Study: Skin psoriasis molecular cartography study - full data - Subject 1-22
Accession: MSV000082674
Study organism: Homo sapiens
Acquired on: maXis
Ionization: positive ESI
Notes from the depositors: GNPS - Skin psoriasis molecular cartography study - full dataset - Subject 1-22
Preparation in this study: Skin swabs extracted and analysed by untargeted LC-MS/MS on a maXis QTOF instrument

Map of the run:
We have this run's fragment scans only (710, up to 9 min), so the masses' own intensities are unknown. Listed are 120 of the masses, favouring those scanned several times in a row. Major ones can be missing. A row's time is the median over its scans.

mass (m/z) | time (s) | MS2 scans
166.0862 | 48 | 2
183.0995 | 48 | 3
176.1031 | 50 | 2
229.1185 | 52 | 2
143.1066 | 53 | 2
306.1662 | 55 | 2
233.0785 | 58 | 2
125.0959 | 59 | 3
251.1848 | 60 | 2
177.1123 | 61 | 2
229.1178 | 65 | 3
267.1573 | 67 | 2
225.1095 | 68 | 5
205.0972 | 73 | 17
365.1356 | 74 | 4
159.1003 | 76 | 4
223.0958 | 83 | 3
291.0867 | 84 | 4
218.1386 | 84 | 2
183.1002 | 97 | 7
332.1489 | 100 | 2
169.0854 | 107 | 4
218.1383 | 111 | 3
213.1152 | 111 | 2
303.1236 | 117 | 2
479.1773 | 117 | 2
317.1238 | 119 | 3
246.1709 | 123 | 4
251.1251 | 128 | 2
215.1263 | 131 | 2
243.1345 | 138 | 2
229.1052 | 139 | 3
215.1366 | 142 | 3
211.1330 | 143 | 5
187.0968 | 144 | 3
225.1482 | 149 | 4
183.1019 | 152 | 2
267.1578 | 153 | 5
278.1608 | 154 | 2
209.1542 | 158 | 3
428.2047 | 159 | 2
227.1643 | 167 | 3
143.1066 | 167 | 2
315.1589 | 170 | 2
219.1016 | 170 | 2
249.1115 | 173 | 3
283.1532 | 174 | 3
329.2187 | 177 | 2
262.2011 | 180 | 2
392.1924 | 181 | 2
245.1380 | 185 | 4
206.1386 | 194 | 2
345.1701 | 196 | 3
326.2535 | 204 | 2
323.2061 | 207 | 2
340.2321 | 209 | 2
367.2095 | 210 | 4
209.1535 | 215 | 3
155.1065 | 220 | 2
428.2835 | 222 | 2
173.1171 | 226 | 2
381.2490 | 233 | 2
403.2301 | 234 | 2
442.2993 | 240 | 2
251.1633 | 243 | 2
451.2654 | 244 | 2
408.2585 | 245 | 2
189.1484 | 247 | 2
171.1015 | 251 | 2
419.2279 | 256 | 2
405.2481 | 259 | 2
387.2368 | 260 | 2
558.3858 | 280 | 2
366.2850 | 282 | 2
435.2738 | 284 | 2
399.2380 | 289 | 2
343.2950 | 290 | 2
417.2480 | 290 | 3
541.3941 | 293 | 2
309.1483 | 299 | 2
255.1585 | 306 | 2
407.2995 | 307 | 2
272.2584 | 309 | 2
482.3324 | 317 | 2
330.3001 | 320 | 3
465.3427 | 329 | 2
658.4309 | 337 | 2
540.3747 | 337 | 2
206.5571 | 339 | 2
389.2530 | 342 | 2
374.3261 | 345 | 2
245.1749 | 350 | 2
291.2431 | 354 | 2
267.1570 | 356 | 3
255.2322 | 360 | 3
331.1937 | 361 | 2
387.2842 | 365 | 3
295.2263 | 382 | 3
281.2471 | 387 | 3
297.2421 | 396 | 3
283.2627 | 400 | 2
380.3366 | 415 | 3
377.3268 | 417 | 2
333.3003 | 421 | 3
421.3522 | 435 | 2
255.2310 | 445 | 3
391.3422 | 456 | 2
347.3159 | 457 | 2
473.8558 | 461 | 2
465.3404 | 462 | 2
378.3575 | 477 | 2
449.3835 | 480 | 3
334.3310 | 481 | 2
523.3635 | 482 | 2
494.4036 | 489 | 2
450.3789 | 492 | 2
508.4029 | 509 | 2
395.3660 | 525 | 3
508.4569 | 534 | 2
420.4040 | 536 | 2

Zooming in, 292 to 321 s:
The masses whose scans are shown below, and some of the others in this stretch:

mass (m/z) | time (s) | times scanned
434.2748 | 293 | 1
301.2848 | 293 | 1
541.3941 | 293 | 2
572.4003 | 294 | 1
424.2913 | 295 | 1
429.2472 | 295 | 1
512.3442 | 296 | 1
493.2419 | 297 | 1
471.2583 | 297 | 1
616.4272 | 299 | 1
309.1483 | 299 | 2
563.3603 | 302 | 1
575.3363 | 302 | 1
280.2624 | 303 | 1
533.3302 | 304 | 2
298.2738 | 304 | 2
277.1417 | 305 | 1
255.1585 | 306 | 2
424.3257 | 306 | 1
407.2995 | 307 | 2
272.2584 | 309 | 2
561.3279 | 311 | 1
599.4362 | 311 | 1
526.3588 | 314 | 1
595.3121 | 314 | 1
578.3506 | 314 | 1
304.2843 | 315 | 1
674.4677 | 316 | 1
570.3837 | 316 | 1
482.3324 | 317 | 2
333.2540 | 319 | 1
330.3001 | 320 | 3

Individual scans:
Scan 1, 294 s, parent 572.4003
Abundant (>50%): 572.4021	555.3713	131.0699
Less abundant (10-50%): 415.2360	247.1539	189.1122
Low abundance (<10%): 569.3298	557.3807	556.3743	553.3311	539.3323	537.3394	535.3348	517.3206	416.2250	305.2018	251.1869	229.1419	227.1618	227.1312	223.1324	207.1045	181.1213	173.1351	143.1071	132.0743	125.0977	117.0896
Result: Likely formula C27H54O11 ([M+NH4]+, ion C27H58NO11+). Estimated probability 0.94.
Peak formulas, by exact mass:
117.0896: C6H13O2+
131.0699: C6H11O3+
143.1071: C8H15O2+
181.1213: C11H17O2+
189.1122: C9H17O4+
223.1324: C13H19O3+
229.1419: C12H21O4+
247.1539: C12H23O5+
555.3713: C27H55O11+ (NH3 lost)
572.4021: C27H58NO11+ precursor

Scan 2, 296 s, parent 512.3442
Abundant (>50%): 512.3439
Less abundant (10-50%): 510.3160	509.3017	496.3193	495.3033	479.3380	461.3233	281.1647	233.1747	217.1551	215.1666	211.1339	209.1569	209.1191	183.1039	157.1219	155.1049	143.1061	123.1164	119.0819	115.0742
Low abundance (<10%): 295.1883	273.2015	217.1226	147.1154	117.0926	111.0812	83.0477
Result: Tentative composition C24H50NO10+. This scan alone may not settle the call.

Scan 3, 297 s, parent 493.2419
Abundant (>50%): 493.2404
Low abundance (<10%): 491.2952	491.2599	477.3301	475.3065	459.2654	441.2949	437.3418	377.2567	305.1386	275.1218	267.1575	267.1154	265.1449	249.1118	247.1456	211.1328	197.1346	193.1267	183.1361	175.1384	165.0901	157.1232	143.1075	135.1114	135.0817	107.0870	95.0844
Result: Low-mass fragments fit 157.1232 C9H17O2+, 143.1075 C8H15O2+, 135.1114 C5H15N2O2+.

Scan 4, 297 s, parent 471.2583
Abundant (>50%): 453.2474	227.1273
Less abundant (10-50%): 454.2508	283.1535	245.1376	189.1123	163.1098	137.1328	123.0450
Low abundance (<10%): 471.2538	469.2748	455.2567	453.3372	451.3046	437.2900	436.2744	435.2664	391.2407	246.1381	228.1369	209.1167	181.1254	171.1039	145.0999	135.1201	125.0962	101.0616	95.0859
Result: Tentative composition C24H39O9+. Estimated probability 0.61.
Peak formulas, by exact mass:
95.0859: C7H11+
123.0450: C7H7O2+
125.0962: C8H13O+
137.1328: C10H17+
145.0999: C11H13+
189.1123: C9H17O4+
209.1167: C12H17O3+
227.1273: C12H19O4+
245.1376: C12H21O5+
283.1535: C15H23O5+ (C9H16O4 lost)
453.2474: C24H37O8+ (H2O lost)
471.2538: C24H39O9+ precursor

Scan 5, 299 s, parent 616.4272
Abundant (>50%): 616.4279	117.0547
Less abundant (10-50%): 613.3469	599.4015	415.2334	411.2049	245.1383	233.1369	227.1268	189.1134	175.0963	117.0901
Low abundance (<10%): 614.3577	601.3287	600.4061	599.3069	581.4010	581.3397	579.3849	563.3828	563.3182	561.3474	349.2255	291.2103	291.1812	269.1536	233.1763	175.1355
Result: Likely formula C29H58O12 ([M+NH4]+, ion C29H62NO12+). Estimated probability 0.95.
Peak formulas, by exact mass:
117.0547: C5H9O3+
117.0901: C6H13O2+
175.0963: C8H15O4+
175.1355: C12H17N+•
189.1134: C12H15NO+•
227.1268: C12H19O4+
233.1369: C11H21O5+
233.1763: C15H23NO+•
245.1383: C12H21O5+
269.1536: C18H21O2+
291.1812: C14H27O6+
291.2103: C22H27+
599.4015: C29H59O12+ (NH3 lost)
616.4279: C29H62NO12+ precursor

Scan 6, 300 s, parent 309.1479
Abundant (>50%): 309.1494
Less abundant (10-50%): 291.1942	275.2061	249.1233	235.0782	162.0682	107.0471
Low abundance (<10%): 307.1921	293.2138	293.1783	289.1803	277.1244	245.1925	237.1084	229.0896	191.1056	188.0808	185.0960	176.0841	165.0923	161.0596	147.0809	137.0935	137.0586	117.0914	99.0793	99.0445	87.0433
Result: Tentative composition C20H21O3+.

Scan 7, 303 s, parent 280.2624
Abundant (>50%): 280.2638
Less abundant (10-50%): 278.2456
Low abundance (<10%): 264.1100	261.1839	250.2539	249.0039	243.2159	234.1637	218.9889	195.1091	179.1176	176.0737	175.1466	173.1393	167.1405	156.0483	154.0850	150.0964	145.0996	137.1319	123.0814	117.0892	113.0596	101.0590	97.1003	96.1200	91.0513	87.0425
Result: Tentative composition C18H34NO+.

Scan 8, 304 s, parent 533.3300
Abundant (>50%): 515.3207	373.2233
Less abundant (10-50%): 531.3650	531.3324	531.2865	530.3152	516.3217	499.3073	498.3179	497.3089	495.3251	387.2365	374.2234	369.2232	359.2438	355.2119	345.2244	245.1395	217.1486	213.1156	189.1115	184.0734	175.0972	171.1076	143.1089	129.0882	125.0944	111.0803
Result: Precursor loses H2O to 515.3207, 2 H2O to 497.3089.

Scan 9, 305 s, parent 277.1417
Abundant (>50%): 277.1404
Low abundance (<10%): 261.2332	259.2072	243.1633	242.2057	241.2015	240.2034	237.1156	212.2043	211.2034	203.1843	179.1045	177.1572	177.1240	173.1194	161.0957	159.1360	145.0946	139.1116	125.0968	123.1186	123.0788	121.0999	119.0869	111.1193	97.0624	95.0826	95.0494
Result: Tentative composition C14H22NaO4+. This ion alone may not settle the call.

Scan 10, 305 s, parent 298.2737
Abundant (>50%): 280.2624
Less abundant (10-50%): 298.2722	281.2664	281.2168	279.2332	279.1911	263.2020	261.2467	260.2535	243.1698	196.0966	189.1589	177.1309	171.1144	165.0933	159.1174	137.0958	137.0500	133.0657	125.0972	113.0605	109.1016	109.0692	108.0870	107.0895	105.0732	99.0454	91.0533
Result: The ion is C18H36NO2+.

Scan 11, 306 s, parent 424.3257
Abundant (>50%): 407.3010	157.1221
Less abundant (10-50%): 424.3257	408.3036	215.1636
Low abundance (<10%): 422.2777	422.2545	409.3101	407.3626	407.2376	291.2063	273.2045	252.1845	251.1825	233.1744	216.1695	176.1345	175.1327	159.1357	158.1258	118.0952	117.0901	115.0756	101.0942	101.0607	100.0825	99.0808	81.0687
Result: Likely formula C21H42O7 ([M+NH4]+, ion C21H46NO7+). Estimated probability 0.93. Class: Organooxygen compounds.
Peak formulas, by exact mass:
99.0808: C6H11O+
115.0756: C6H11O2+
117.0901: C6H13O2+
157.1221: C9H17O2+
175.1327: C9H19O3+
215.1636: C12H23O3+
233.1744: C12H25O4+ (C9H21NO3 lost)
407.3010: C21H43O7+ (NH3 lost)
424.3257: C21H46NO7+ precursor
Chance of each structure for C21H42O7 [M+NH4]+:
C=CCOCC(C)OCC(C)OCC(C)OCC(C)OCC(C)OCC(C)O, p=0.48
1,5,9,13,17,21,25-heptaoxacyclooctacosane, C1COCCCOCCCOCCCOCCCOCCCOCCCOC1, p=0.03
none of these, p=0.49

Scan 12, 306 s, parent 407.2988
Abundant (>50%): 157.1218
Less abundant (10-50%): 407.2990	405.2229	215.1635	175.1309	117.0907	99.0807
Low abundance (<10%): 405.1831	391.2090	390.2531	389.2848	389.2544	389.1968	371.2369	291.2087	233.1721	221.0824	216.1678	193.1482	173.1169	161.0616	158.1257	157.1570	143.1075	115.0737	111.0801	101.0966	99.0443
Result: Appears at about the same time as scan 11, and the two masses fit one molecule, C21H42O7, as [M+NH4]+ there and [M+H]+ here. So this ion is probably C21H43O7+.
Peak formulas, by exact mass:
99.0443: C5H7O2+
99.0807: C6H11O+
101.0966: C6H13O+
117.0907: C6H13O2+
143.1075: C8H15O2+
157.1218: C9H17O2+
173.1169: C9H17O3+
215.1635: C12H23O3+ (C9H20O4 lost)
407.2990: C21H43O7+ precursor
Chance of each structure for C21H42O7 [M+H]+:
C=CCOCC(C)OCC(C)OCC(C)OCC(C)OCC(C)OCC(C)O, p=0.45
none of these, p=0.55

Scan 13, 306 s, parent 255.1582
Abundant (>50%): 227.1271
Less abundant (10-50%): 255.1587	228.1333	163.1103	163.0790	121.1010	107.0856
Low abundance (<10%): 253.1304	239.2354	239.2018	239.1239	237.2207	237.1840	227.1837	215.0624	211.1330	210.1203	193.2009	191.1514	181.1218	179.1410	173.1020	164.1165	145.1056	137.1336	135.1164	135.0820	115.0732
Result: Likely formula C14H22O4 ([M+H]+, ion C14H23O4+). This scan alone may not settle the call. Estimated probability 0.93.
Peak formulas, by exact mass:
107.0856: C8H11+ (C6H12O4 lost)
121.1010: C9H13+ (C5H10O4 lost)
135.1164: C10H15+ (C4H8O4 lost)
163.1103: C11H15O+ (C3H8O3 lost)
181.1218: C11H17O2+ (C3H6O2 lost)
211.1330: C12H19O3+ (C2H4O lost)
227.1271: C12H19O4+ (C2H4 lost)
255.1587: C14H23O4+ precursor

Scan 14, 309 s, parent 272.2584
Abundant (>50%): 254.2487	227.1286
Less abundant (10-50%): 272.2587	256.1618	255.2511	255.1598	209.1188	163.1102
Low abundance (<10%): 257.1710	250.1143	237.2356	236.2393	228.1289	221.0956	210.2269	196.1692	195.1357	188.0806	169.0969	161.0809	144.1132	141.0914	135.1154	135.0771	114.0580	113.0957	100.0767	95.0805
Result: Likely formula C16H33NO2 ([M+H]+, ion C16H34NO2+). Much of the strong signal is not assigned to this ion.

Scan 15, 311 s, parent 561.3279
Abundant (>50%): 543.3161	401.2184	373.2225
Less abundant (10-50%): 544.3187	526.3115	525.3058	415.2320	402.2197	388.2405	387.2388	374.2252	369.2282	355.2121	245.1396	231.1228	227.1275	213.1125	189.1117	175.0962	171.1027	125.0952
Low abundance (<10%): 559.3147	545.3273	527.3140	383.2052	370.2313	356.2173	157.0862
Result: Tentative composition C28H49O11+.
Peak formulas, by exact mass:
125.0952: C8H13O+
157.0862: C8H13O3+
175.0962: C8H15O4+
189.1117: C9H17O4+
213.1125: C11H17O4+
227.1275: C12H19O4+
231.1228: C11H19O5+
245.1396: C12H21O5+
355.2121: C19H31O6+
369.2282: C20H33O6+ (C8H16O5 lost)
373.2225: C19H33O7+ (C9H16O4 lost)
383.2052: C20H31O7+ (C8H18O4 lost)
387.2388: C20H35O7+ (C8H14O4 lost)
401.2184: C20H33O8+ (C8H16O3 lost)
415.2320: C21H35O8+ (C7H14O3 lost)
525.3058: C28H45O9+ (2 H2O lost)
543.3161: C28H47O10+ (H2O lost)

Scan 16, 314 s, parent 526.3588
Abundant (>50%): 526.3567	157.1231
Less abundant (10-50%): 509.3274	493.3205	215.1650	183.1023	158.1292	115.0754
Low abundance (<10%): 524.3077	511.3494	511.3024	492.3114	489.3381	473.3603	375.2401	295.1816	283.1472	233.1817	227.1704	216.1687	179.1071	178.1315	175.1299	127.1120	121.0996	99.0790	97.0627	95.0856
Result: The ion is C25H52NO10+. This scan alone may not settle the call. Estimated probability 0.96.
Peak formulas, by exact mass:
95.0856: C7H11+
99.0790: C6H11O+
115.0754: C6H11O2+
127.1120: C8H15O+
157.1231: C9H17O2+
179.1071: C11H15O2+
183.1023: C10H15O3+
215.1650: C12H23O3+
509.3274: C25H49O10+ (NH3 lost)
526.3567: C25H52NO10+ precursor

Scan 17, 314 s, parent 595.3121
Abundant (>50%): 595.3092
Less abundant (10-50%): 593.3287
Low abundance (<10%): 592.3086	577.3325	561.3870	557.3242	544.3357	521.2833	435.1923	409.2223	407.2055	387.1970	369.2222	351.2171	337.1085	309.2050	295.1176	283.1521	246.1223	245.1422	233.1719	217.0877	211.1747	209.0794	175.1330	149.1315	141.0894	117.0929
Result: Tentative composition C29H48NaO11+. This ion alone may not settle the call.

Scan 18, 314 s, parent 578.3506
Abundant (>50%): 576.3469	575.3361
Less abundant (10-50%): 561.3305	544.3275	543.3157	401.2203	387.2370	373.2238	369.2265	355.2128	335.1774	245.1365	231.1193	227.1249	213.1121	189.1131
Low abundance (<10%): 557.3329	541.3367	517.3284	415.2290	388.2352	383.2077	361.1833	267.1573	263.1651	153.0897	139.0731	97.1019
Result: Tentative composition C28H52NO11+. This scan alone may not settle the call.

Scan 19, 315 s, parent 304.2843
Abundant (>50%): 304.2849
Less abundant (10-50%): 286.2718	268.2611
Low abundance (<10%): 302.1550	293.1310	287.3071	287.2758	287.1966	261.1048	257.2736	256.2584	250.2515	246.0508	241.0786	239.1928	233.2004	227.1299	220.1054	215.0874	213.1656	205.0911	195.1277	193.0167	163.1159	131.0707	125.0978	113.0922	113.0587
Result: Tentative composition C17H38NO3+.

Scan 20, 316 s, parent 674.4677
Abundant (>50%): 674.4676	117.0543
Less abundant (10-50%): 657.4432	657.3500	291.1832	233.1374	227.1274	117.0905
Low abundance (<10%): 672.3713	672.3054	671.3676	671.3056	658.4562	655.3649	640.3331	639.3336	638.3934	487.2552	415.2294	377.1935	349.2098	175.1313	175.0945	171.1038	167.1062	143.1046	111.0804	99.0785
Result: Tentative composition C32H68NO13+. This ion alone may not settle the call. Estimated probability 0.51.
Peak formulas, by exact mass:
111.0804: C7H11O+
117.0543: C5H9O3+
117.0905: C6H13O2+
167.1062: C10H15O2+
175.1313: C9H19O3+
227.1274: C12H19O4+
233.1374: C11H21O5+
291.1832: C17H25NO3+•
657.4432: C32H65O13+ (NH3 lost)
674.4676: C32H68NO13+ precursor

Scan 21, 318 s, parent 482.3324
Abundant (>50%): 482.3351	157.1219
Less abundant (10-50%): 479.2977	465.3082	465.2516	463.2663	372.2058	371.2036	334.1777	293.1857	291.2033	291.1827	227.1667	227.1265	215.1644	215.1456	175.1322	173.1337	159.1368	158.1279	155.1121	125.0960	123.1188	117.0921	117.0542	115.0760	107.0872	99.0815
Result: Likely formula C23H44O9 ([M+NH4]+, ion C23H48NO9+). This scan alone may not settle the call. Estimated probability 0.91.
Peak formulas, by exact mass:
99.0815: C6H11O+
115.0760: C6H11O2+
117.0542: C5H9O3+
125.0960: C8H13O+
157.1219: C9H17O2+
159.1368: C9H19O2+
175.1322: C9H19O3+
215.1644: C12H23O3+
227.1265: C12H19O4+
227.1667: C16H21N+•
465.3082: C23H45O9+ (NH3 lost)
482.3351: C23H48NO9+ precursor
Chance of each structure for C23H44O9 [M+NH4]+:
C=CCOCC(C)OCC(C)OCC(C)OCC(C)OCC(C)OCC(C)OCC(=O)O (in silico), p=0.10
none of these, p=0.90

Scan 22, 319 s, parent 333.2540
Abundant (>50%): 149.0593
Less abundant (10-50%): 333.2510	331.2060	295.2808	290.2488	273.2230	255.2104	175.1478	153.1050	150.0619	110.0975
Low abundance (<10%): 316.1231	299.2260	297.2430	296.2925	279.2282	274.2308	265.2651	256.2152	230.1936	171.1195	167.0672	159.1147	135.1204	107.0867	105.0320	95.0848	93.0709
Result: Tentative composition C20H33N2O2+. Estimated probability 0.59.
Peak formulas, by exact mass:
93.0709: C7H9+
95.0848: C7H11+
105.0320: C7H5O+
149.0593: C9H9O2+ (C11H24N2 lost)
175.1478: C13H19+ (C7H14N2O2 lost)
255.2104: C19H27+ (CH6N2O2 lost)
290.2488: C19H32NO+ (HNCO lost)
333.2510: C20H33N2O2+ precursor

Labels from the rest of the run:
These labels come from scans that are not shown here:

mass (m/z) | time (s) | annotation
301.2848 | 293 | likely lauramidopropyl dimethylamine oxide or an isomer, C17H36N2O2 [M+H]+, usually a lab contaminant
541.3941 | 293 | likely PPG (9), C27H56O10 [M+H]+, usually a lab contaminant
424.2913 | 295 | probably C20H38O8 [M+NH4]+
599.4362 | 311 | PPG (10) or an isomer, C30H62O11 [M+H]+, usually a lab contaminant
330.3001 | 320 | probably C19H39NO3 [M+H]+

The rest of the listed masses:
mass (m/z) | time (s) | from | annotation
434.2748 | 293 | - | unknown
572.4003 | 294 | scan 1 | probably C27H54O11 [M+NH4]+
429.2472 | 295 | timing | probably [M+Na]+ of the molecule that gives 424.2913 (C20H38O8)
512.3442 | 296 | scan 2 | tentatively C24H50NO10+
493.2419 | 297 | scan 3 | unknown
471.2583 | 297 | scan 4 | tentatively C24H39O9+
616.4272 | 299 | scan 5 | probably C29H58O12 [M+NH4]+
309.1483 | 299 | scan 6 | tentatively C20H21O3+
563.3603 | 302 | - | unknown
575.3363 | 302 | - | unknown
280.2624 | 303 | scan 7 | tentatively C18H34NO+
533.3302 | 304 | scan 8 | unknown
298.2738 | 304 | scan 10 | probably C18H36NO2+
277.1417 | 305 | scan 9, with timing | probably [M+Na]+ of the molecule that gives 255.1585 (C14H22O4)
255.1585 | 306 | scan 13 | probably C14H22O4 [M+H]+
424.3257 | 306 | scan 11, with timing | probably [M+NH4]+ of the molecule that gives 407.2995 (C21H42O7)
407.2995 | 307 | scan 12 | probably C21H42O7 [M+H]+
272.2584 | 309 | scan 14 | probably C16H33NO2 [M+H]+ (the spectrum may be mixed)
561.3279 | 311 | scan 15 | tentatively C28H49O11+
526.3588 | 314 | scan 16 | probably C25H52NO10+
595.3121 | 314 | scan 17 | tentatively C29H48NaO11+
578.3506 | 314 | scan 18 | tentatively C28H52NO11+
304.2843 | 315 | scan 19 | tentatively C17H38NO3+
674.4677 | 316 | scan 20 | tentatively C32H68NO13+
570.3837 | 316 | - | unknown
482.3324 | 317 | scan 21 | probably C23H44O9 [M+NH4]+
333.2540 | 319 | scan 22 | tentatively C20H33N2O2+

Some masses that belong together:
- At 295 s, 2 masses probably come from one molecule, C20H38O8: 424.2913 [M+NH4]+ and 429.2472 [M+Na]+.
- At 306 s, 2 masses probably come from one molecule, C14H22O4: 255.1585 [M+H]+ and 277.1417 [M+Na]+.
- At 307 s, 2 masses probably come from one molecule, C21H42O7: 407.2995 [M+H]+ and 424.3257 [M+NH4]+.